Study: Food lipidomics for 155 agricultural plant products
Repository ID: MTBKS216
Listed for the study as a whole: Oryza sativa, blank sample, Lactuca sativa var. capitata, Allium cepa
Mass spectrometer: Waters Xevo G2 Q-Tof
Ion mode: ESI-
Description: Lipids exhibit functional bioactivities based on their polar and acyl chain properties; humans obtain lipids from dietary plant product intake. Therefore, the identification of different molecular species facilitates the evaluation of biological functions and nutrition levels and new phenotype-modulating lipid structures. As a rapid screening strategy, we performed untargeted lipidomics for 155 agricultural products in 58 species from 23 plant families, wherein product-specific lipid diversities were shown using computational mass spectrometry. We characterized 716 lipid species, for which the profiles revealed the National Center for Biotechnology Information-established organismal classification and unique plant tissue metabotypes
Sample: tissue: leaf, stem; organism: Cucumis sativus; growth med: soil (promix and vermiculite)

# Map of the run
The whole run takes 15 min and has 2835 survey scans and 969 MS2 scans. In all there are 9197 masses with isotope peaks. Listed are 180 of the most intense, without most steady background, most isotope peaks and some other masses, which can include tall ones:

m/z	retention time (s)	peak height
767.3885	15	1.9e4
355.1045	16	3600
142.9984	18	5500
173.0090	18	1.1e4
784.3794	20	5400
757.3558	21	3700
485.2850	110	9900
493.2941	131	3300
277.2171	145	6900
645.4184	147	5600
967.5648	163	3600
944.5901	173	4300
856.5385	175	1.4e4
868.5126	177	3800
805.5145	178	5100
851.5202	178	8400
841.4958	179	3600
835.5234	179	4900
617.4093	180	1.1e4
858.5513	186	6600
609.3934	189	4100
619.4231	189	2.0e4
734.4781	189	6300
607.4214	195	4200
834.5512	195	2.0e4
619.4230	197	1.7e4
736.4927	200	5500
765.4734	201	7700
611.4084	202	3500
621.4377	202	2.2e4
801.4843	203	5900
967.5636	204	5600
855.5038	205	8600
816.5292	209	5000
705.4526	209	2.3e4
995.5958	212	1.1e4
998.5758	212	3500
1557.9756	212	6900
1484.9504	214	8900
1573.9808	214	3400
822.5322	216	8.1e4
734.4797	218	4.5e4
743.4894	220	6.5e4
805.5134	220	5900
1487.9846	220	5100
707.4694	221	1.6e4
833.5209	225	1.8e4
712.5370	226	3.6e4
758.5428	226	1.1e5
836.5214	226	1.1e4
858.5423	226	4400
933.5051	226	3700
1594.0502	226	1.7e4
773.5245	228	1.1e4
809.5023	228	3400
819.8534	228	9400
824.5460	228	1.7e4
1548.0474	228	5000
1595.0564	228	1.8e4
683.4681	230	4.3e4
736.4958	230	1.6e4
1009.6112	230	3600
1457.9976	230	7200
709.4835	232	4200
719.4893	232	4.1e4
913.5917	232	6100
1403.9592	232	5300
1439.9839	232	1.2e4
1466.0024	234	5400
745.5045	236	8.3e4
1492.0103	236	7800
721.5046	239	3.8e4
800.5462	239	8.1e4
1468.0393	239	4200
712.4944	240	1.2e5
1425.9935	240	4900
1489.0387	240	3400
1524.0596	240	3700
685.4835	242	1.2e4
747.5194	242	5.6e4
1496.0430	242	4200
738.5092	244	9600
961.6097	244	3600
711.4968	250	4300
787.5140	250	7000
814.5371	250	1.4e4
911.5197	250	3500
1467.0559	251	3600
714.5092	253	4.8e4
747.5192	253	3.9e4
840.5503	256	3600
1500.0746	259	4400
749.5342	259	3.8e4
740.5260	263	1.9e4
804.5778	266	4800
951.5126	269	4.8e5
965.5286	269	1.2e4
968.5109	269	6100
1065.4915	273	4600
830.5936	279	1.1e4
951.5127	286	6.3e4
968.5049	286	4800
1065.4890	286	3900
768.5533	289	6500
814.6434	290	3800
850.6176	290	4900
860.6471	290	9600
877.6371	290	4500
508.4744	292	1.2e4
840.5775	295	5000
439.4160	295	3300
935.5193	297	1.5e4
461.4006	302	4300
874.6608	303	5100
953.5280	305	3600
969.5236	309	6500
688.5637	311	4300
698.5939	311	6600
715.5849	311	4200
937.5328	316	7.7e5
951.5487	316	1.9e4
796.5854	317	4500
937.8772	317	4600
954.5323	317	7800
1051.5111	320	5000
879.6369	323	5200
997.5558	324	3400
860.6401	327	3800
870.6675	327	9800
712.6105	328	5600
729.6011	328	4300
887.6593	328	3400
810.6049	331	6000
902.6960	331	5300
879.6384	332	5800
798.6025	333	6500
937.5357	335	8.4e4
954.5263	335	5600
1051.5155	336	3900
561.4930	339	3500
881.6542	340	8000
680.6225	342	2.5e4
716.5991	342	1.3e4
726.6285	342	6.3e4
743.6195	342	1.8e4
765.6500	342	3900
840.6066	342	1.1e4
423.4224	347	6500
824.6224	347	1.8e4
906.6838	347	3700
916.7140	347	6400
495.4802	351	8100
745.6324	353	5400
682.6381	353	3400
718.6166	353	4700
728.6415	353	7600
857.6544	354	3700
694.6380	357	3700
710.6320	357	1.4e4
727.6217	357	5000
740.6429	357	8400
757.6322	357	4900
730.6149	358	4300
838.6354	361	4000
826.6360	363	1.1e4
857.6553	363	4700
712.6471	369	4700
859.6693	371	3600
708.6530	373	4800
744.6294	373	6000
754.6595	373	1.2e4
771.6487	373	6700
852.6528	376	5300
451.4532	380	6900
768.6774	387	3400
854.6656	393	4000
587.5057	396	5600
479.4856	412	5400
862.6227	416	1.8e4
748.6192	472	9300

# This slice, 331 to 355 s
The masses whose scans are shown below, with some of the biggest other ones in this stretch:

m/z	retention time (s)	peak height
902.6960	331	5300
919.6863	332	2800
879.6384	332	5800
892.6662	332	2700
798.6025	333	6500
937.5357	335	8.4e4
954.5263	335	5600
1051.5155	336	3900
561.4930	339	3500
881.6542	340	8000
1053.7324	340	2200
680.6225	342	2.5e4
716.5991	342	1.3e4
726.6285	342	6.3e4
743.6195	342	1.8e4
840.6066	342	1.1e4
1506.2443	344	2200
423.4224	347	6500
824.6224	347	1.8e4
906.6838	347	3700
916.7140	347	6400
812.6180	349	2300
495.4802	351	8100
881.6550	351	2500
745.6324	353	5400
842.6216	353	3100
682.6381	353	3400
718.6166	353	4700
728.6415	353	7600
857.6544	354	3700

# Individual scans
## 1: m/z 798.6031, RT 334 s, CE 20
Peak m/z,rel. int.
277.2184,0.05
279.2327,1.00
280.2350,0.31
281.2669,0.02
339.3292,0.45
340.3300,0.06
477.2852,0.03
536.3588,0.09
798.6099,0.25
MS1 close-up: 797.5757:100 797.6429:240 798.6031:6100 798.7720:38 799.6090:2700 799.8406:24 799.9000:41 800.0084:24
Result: Ion C45H85NO8P-, likely [M-H]- of C45H86NO8P; structure open. Class: Glycerophospholipids.
Peaks: 279.2327 C18H31O2-; 339.3292 C22H43O2-; 798.6099 C45H85NO8P- (precursor)

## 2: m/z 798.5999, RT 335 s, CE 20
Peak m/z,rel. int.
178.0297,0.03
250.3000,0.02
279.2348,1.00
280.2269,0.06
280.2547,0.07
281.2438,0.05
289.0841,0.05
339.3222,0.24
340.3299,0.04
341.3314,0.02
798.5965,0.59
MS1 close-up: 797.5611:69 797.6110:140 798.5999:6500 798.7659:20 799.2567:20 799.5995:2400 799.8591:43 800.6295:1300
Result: Ion C45H85NO8P-, likely [M-H]- of C45H86NO8P; structure open. A better scan would help confirm this.
Peaks: 279.2348 C18H31O2-; 280.2269 C17H30NO2-; 289.0841 C12H18O6P-; 798.5965 C45H85NO8P- (precursor)

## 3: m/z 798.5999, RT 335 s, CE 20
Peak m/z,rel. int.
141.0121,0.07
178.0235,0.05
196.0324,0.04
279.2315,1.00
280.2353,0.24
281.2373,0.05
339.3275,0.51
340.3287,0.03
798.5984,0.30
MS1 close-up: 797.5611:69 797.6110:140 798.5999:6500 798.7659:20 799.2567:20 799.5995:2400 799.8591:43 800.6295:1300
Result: Ion C45H85NO8P-, likely [M-H]- of C45H86NO8P; structure open.
Peaks: 279.2315 C18H31O2-; 339.3275 C22H43O2-; 798.5984 C45H85NO8P- (precursor)

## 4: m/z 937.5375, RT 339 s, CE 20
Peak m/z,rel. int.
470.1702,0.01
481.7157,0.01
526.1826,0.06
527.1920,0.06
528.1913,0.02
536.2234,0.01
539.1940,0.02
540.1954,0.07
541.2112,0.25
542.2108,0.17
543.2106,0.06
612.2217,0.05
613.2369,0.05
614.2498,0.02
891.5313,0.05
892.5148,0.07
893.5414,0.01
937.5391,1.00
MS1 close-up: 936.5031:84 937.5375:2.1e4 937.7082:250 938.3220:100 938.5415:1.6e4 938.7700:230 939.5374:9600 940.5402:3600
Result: Losses from the precursor: CH3NO to 892.5148, CH2O2 to 891.5313. No confident formula. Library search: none.

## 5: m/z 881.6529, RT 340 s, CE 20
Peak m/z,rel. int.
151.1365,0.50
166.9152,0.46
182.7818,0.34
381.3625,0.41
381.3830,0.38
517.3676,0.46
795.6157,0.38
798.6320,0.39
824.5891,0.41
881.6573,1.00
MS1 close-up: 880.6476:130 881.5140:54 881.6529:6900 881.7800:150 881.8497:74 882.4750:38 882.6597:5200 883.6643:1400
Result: Ion formula probably C54H89O9-. A better scan would help confirm this.

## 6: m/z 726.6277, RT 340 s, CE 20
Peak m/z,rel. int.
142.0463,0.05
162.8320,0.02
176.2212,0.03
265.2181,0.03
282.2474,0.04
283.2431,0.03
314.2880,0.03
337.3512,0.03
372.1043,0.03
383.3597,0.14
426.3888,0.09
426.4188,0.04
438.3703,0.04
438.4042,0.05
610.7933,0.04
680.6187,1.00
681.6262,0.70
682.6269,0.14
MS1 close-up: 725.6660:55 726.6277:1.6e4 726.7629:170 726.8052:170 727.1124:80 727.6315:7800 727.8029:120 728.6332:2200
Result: The ion is C43H84NO7-. A better scan would help confirm this.
Peaks: 680.6187 C42H82NO5- (loss of CH2O2)

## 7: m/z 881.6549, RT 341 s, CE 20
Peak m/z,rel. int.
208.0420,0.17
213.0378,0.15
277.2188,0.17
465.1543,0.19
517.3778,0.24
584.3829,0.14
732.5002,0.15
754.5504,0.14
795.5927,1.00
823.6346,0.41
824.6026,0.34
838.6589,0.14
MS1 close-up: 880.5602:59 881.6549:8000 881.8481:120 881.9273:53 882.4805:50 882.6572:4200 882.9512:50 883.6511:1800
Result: Ion formula probably C54H89O9-. A better scan would help confirm this.

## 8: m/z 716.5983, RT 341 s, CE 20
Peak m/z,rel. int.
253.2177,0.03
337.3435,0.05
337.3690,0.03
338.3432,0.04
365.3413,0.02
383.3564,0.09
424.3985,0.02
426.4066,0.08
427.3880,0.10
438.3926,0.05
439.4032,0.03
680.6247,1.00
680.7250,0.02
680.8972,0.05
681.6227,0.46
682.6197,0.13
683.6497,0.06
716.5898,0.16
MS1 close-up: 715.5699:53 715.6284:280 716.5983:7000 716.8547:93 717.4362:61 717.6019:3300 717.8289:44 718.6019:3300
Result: Elutes with scan 6, and together they fit one molecule, C42H83NO5, as [M+HCOO]- there and [M+Cl]- here. Probably Cer 42:1;O4, C42H83NO5, as [M+Cl]-. Another ion of the same compound would help confirm this.
Peaks: 438.3926 C27H52NO3-; 680.6247 C42H82NO5- (loss of HCl); 716.5898 C42H83ClNO5- (precursor)

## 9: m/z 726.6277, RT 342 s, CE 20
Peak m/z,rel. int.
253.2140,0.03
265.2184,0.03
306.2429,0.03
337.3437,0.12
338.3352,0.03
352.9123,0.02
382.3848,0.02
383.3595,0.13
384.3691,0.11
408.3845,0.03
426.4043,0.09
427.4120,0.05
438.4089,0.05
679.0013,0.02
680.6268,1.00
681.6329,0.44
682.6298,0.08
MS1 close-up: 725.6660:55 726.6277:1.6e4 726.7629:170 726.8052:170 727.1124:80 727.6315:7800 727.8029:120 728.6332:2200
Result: Appears at about the same time as scan 8, and the two masses fit one molecule, C42H83NO5, as [M+Cl]- there and [M+HCOO]- here. That would make the ion C43H84NO7-.

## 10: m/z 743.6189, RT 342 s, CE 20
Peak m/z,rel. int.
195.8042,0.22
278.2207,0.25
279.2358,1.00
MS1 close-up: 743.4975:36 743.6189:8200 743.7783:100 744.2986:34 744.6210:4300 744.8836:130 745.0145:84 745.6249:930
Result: Appears at about the same time as scan 8, and together they fit one molecule, C42H83NO5, as [M+Cl]- there and [M+NO3]- here. Without that clue: Ion formula probably C47H83O6-. A better scan would help confirm this. Much of the strong signal is not assigned to this ion.

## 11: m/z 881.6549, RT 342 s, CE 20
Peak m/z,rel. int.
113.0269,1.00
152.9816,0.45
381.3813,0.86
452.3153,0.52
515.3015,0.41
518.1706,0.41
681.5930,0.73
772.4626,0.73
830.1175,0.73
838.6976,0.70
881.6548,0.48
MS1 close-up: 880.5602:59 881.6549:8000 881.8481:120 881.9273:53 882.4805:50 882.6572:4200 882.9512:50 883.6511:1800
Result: Ion formula probably C54H89O9-. A better scan would help confirm this. Much of the strong signal is not assigned to this ion.

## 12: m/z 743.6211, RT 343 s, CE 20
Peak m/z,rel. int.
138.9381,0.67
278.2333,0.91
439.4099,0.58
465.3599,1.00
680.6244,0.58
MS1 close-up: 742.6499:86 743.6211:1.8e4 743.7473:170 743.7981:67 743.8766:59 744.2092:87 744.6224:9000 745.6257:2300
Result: Comes out with scan 8, and the two masses fit one molecule, C42H83NO5, as [M+Cl]- there and [M+NO3]- here. Going by this scan only: Ion formula probably C47H83O6-. A better scan would help confirm this. Much of the strong signal is not assigned to this ion.

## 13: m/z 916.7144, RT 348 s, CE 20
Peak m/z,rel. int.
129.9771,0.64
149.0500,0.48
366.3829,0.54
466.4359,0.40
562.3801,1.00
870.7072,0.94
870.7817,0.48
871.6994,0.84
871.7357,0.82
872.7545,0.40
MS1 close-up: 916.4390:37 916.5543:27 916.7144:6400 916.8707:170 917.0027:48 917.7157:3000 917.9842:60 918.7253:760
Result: Ion formula probably C51H98NO12-.

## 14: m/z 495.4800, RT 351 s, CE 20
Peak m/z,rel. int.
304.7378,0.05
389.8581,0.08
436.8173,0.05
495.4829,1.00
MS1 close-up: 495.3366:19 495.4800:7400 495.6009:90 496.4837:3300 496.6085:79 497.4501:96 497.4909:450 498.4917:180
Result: Ion formula probably C32H63O3-.

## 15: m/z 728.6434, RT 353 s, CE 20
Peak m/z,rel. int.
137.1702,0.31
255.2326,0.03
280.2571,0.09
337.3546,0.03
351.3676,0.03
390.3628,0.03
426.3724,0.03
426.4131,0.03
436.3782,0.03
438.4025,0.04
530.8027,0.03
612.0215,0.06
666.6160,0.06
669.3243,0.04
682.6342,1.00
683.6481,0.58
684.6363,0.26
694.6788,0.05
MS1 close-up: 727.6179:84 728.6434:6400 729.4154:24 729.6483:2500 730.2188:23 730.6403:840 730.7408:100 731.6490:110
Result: The ion is C43H86NO7-. Class: Sphingolipids. A better scan would help confirm this.
Peaks: 682.6342 C42H84NO5- (loss of CH2O2)

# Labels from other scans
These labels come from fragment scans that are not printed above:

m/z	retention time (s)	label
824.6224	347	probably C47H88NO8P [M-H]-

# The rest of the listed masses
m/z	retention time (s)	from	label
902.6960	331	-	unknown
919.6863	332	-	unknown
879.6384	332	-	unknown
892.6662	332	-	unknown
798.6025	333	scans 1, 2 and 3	probably C45H86NO8P [M-H]-
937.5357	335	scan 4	unknown
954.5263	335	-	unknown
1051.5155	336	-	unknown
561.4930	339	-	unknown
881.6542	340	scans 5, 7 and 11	tentatively C54H89O9-
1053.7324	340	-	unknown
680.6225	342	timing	probably [M-H]- of the molecule that gives 716.5991 (likely Cer 42:1;O4)
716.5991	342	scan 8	likely Cer 42:1;O4, C42H83NO5 [M+Cl]-
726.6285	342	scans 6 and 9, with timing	probably [M+HCOO]- of the molecule that gives 716.5991 (likely Cer 42:1;O4)
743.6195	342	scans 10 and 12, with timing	tentatively C47H83O6- (the spectrum may be mixed), though it may just be [M+NO3]- of the molecule that gives 716.5991 (likely Cer 42:1;O4)
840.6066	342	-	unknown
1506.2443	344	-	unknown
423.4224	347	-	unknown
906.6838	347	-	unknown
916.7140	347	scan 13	tentatively C51H98NO12-
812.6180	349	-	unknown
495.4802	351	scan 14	tentatively C32H63O3-
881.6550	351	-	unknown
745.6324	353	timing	probably [M+NO3]- of the molecule that gives 728.6415 (C42H85NO5)
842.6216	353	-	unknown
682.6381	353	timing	probably [M-H]- of the molecule that gives 728.6415 (C42H85NO5)
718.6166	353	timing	probably [M+Cl]- of the molecule that gives 728.6415 (C42H85NO5)
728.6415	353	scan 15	probably C43H86NO7-, which with 682.6381, 718.6166 and 745.6324 fits [M+HCOO]- of C42H85NO5
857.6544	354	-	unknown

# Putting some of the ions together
- At 342 s, 3 masses probably come from one molecule, likely Cer 42:1;O4 (C42H83NO5): 716.5991 [M+Cl]-, 680.6225 [M-H]- and 726.6285 [M+HCOO]-.
- At 353 s, 4 masses probably come from one molecule, C42H85NO5: 728.6415 [M+HCOO]-, 682.6381 [M-H]-, 718.6166 [M+Cl]- and 745.6324 [M+NO3]-.